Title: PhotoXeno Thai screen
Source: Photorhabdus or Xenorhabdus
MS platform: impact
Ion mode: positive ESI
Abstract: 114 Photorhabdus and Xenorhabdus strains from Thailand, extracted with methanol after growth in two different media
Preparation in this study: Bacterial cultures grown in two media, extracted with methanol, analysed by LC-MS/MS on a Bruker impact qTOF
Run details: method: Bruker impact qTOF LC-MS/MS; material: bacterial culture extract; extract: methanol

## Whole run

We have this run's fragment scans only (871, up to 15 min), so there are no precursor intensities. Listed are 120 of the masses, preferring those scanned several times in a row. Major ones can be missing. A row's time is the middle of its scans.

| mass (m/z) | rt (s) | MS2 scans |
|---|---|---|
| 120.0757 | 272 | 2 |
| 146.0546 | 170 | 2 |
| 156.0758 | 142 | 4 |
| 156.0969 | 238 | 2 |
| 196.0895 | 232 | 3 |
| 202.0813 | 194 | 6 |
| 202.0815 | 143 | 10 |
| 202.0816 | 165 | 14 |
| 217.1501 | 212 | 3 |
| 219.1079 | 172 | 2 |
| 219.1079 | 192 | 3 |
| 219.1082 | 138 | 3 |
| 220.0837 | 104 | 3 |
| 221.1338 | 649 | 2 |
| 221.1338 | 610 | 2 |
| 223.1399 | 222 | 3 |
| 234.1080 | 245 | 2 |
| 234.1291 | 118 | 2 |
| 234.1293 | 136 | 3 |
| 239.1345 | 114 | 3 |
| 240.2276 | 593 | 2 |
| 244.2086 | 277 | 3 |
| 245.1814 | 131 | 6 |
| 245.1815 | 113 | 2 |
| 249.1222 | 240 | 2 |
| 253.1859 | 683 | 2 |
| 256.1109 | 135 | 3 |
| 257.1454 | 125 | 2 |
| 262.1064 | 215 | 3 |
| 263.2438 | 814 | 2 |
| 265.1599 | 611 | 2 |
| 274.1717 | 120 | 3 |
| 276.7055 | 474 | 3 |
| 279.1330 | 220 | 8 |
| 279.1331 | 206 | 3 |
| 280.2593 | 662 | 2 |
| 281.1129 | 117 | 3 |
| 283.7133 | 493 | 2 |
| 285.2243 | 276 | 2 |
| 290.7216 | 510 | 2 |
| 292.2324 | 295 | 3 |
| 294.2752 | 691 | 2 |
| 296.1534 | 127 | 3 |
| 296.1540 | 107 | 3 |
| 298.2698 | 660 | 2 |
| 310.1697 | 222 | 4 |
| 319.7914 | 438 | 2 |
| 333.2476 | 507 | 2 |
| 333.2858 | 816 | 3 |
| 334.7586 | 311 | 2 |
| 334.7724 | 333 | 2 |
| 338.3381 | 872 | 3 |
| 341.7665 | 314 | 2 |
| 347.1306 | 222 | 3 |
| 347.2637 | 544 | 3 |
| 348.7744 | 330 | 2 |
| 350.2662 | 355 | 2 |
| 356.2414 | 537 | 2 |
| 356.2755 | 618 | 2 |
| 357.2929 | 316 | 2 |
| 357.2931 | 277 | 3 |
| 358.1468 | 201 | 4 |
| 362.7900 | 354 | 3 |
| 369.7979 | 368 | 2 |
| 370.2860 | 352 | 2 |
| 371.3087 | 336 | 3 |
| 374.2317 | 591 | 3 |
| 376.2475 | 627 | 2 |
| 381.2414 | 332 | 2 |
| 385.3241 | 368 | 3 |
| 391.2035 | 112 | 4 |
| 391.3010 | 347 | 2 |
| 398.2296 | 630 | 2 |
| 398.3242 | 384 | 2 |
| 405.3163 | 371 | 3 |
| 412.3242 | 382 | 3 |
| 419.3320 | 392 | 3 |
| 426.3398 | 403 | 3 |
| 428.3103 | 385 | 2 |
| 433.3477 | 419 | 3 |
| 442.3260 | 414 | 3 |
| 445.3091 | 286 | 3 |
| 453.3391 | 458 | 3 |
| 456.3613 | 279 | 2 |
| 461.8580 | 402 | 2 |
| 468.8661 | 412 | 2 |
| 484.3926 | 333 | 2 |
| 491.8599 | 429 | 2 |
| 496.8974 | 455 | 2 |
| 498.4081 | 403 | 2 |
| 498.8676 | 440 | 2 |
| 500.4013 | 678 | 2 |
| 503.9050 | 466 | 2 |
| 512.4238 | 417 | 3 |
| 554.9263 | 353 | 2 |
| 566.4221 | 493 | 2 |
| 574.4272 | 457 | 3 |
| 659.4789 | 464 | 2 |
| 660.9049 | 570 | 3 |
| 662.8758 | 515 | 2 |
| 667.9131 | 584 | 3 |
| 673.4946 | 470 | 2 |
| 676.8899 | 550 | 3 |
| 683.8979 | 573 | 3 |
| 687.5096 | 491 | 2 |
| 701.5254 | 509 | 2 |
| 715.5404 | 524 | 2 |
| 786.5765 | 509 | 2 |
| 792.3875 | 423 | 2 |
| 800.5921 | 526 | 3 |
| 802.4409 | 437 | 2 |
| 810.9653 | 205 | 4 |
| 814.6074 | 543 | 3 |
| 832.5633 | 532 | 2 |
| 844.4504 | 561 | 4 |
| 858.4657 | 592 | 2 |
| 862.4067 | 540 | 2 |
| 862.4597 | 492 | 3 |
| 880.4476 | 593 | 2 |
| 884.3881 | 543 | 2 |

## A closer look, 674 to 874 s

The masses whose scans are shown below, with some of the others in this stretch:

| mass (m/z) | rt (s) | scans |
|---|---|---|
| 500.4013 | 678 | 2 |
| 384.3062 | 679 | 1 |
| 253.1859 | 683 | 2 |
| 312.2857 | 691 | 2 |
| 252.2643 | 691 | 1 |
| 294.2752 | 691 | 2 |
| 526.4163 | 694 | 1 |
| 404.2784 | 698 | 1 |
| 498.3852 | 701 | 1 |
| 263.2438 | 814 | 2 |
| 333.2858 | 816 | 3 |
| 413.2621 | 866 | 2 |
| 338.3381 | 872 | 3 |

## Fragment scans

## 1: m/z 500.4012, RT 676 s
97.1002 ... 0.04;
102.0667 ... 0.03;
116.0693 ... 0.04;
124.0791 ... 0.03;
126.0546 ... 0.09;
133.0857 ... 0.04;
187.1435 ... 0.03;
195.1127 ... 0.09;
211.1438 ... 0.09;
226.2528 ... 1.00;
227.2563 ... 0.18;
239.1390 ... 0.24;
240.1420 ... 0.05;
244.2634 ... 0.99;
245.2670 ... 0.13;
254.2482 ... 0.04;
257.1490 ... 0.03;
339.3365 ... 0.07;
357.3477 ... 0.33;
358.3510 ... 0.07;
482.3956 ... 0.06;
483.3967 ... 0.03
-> Best ion formula, uncertain: C27H54N3O5+.
Peak formulas, by exact mass: 482.3956 C27H52N3O4+; 339.3365 C21H43N2O+; 244.2634 C15H34NO+; 226.2528 C15H32N+; 211.1438 C11H19N2O2+; 195.1127 C10H15N2O2+; 126.0546 C6H8NO2+

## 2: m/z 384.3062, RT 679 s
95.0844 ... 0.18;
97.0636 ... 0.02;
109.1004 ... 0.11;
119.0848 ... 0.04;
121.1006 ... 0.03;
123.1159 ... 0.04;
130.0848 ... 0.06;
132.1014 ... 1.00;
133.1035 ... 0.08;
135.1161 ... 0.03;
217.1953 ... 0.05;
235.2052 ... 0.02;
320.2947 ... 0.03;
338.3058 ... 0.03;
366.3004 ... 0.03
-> Best ion formula, uncertain: C22H42NO4+. Likely class: Carboxylic acids and derivatives.
Peak formulas, by exact mass: 132.1014 C6H14NO2+; 130.0848 C6H12NO2+; 123.1159 C9H15+; 109.1004 C8H13+; 95.0844 C7H11+

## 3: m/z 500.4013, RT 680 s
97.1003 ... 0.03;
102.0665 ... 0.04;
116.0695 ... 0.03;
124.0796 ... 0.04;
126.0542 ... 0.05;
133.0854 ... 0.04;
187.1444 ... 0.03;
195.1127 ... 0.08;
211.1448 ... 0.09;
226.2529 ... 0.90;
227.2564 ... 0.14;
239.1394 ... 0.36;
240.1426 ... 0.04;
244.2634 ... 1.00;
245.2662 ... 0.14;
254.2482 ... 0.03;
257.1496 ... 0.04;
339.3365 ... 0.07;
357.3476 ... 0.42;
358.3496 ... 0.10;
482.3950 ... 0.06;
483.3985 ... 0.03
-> Best ion formula, uncertain: C27H54N3O5+.
Peak formulas, by exact mass: 482.3950 C27H52N3O4+; 339.3365 C21H43N2O+; 244.2634 C15H34NO+; 226.2529 C15H32N+; 195.1127 C10H15N2O2+; 126.0542 C6H8NO2+

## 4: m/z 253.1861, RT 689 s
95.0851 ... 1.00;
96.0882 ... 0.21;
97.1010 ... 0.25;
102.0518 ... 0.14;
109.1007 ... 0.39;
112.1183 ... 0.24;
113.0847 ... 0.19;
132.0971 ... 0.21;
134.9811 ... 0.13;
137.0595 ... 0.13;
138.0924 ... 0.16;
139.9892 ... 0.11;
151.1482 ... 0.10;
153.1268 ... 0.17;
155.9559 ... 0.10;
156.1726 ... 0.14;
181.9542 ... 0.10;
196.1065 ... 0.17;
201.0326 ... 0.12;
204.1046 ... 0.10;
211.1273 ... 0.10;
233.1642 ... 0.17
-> Fragments with one fitting formula: 156.1726 C10H22N+, 97.1010 C7H13+.

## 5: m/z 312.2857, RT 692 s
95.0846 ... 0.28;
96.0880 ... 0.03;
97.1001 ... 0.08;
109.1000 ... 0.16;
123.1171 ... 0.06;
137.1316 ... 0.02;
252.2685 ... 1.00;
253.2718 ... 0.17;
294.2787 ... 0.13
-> Best ion formula, uncertain: C19H38NO2+. This scan alone may not settle the call.
Peak formulas, by exact mass: 294.2787 C19H36NO+; 252.2685 C17H34N+; 123.1171 C9H15+; 109.1000 C8H13+; 97.1001 C7H13+; 95.0846 C7H11+

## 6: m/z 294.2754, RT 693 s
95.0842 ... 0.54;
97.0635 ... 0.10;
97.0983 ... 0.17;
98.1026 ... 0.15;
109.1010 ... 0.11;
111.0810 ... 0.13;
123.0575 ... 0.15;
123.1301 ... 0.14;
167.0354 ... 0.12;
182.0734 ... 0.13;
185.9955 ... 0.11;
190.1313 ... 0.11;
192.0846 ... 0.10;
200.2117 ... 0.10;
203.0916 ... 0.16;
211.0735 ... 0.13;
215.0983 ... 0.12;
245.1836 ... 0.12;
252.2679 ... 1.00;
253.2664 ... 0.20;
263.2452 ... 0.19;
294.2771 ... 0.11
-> Formula candidates: C19H36NO+, score 0.25.

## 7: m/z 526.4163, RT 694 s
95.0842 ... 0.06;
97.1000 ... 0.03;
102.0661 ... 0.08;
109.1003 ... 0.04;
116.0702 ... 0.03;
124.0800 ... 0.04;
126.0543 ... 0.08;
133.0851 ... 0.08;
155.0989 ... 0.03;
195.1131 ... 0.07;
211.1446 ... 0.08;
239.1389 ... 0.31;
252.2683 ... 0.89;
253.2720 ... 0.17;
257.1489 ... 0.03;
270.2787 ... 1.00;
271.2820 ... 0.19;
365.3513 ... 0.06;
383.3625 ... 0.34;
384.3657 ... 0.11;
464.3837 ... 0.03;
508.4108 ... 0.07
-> Formula candidates: C29H56N3O5+, score 0.13.

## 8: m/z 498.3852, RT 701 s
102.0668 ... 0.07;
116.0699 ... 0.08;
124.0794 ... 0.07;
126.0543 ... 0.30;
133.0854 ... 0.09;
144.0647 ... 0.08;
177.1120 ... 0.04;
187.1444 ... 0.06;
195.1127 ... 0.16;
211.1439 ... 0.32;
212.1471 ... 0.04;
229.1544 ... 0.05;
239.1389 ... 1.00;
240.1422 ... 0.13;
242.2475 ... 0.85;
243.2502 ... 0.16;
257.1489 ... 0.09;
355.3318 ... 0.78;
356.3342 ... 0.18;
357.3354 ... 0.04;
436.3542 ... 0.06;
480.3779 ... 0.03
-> Best ion formula, uncertain: C27H52N3O5+.
Peak formulas, by exact mass: 436.3542 C25H46N3O3+; 257.1489 C12H21N2O4+; 242.2475 C15H32NO+; 229.1544 C11H21N2O3+; 211.1439 C11H19N2O2+; 195.1127 C10H15N2O2+; 187.1444 C9H19N2O2+; 144.0647 C6H10NO3+; 126.0543 C6H8NO2+; 116.0699 C5H10NO2+

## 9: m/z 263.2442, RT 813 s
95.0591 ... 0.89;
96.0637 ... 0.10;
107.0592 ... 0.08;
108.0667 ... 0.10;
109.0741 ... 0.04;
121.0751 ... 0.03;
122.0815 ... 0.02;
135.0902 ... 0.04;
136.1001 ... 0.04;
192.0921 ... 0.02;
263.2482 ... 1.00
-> Formula candidates: C17H31N2+, score 0.21.

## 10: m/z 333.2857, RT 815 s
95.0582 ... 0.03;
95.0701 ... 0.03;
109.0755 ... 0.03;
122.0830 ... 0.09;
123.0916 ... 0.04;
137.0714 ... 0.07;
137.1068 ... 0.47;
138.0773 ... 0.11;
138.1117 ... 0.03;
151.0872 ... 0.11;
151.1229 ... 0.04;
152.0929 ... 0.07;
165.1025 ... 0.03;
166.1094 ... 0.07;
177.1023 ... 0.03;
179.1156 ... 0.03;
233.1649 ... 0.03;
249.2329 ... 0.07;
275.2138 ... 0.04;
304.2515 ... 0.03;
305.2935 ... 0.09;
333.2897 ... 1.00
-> Mass differences fit CO to 305.2935. Fragments with one fitting formula: 123.0916 C7H11N2+. Formula candidates: C21H37N2O+, score 0.21.

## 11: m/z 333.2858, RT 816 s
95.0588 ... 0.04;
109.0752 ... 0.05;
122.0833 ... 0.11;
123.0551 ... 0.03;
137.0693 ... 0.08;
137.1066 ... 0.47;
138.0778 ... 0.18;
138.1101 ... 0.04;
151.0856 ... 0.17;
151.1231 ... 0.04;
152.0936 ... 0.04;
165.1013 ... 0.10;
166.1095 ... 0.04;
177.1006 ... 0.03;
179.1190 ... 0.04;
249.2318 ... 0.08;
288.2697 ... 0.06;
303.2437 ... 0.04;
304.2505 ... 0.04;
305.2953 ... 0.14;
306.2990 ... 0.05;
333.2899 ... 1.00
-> Formula candidates: C21H37N2O+, score 0.25.

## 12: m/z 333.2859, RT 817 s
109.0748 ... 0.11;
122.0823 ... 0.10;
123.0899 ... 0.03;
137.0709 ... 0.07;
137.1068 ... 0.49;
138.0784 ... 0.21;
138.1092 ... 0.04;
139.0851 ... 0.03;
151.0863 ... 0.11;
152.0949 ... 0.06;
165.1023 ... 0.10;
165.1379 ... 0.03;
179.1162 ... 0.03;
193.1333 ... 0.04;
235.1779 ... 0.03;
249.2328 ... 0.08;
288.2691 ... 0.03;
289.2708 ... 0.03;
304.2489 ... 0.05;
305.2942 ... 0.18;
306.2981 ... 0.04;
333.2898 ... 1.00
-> Mass differences fit CO to 305.2942. Formula candidates: C21H37N2O+, score 0.81. The first would be C21H36N2O as [M+H]+. If C21H37N2O+: fragment formulas: 305.2942 C20H37N2+, 288.2691 C20H34N+, 249.2328 C16H29N2+, 235.1779 C14H23N2O+, 193.1333 C11H17N2O+, 179.1162 C10H15N2O+, 165.1379 C10H17N2+, 165.1023 C9H13N2O+, 151.0863 C8H11N2O+, 139.0851 C7H11N2O+, 137.1068 C8H13N2+, 137.0709 C7H9N2O+, 123.0899 C7H11N2+, 109.0748 C6H9N2+.

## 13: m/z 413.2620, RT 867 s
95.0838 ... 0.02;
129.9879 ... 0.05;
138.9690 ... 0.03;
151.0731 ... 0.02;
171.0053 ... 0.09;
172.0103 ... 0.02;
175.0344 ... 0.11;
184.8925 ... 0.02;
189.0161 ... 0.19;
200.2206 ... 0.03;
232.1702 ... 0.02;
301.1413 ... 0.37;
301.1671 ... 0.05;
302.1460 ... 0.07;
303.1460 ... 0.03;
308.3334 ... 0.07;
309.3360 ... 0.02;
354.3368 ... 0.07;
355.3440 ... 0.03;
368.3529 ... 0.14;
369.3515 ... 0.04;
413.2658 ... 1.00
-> Tentatively Diisooctyl phthalate, CC(C)CCCCCOC(=O)c1ccccc1C(=O)OCCCCCC(C)C or a related isomer (C24H38O4, [M+Na]+).

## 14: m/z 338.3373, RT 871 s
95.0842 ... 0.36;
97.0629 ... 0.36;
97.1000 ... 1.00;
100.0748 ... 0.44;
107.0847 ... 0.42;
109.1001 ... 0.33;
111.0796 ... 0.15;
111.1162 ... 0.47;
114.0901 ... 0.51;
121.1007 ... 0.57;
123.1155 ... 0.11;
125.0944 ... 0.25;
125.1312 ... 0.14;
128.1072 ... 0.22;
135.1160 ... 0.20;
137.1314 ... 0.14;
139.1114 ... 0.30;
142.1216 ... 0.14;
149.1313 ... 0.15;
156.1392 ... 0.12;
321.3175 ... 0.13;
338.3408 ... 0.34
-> Tentatively the lipid FA 22:1 amide (C22H43NO, [M+H]+).
Peak formulas, by exact mass: 338.3408 C22H44NO+ (precursor); 156.1392 C9H18NO+; 149.1313 C11H17+; 142.1216 C8H16NO+; 139.1114 C9H15O+; 137.1314 C10H17+; 135.1160 C10H15+; 128.1072 C7H14NO+; 125.1312 C9H17+; 125.0944 C8H13O+; 123.1155 C9H15+; 121.1007 C9H13+; 114.0901 C6H12NO+; 111.1162 C8H15+; 111.0796 C7H11O+; 109.1001 C8H13+; 107.0847 C8H11+; 100.0748 C5H10NO+; 97.1000 C7H13+; 97.0629 C6H9O+; 95.0842 C7H11+

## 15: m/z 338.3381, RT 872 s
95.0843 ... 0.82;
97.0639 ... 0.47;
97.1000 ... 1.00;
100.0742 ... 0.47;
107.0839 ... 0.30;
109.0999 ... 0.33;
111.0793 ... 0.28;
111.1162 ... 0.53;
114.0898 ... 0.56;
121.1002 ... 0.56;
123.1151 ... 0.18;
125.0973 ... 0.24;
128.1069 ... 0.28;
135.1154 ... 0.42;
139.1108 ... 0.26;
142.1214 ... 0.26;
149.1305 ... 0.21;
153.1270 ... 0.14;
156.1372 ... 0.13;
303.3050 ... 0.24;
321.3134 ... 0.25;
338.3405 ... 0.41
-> Tentatively the lipid FA 22:1 amide (C22H43NO, [M+H]+).
Peak formulas, by exact mass: 338.3405 C22H44NO+ (precursor); 321.3134 C22H41O+; 303.3050 C22H39+; 156.1372 C9H18NO+; 153.1270 C10H17O+; 149.1305 C11H17+; 142.1214 C8H16NO+; 139.1108 C9H15O+; 135.1154 C10H15+; 128.1069 C7H14NO+; 125.0973 C8H13O+; 123.1151 C9H15+; 121.1002 C9H13+; 114.0898 C6H12NO+; 111.1162 C8H15+; 111.0793 C7H11O+; 109.0999 C8H13+; 107.0839 C8H11+; 100.0742 C5H10NO+; 97.1000 C7H13+; 97.0639 C6H9O+; 95.0843 C7H11+

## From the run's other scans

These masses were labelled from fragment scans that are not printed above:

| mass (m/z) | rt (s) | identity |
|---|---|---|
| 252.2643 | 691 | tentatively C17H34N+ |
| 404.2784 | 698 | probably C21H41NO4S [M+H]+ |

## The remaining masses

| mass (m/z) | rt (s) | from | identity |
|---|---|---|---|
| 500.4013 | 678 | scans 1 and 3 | tentatively C27H54N3O5+ |
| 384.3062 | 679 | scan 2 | tentatively C22H42NO4+ |
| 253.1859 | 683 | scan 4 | unknown |
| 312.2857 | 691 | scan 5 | tentatively C19H38NO2+ |
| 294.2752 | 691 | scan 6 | unknown |
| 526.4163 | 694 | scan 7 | unknown |
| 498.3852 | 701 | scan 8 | tentatively C27H52N3O5+ |
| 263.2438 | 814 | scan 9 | unknown |
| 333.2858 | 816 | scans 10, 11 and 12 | unknown |
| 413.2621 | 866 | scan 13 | tentatively Diisooctyl phthalate or an isomer, C24H38O4 [M+Na]+, usually a lab contaminant |
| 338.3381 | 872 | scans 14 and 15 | tentatively FA 22:1 amide, C22H43NO [M+H]+, usually a lab contaminant |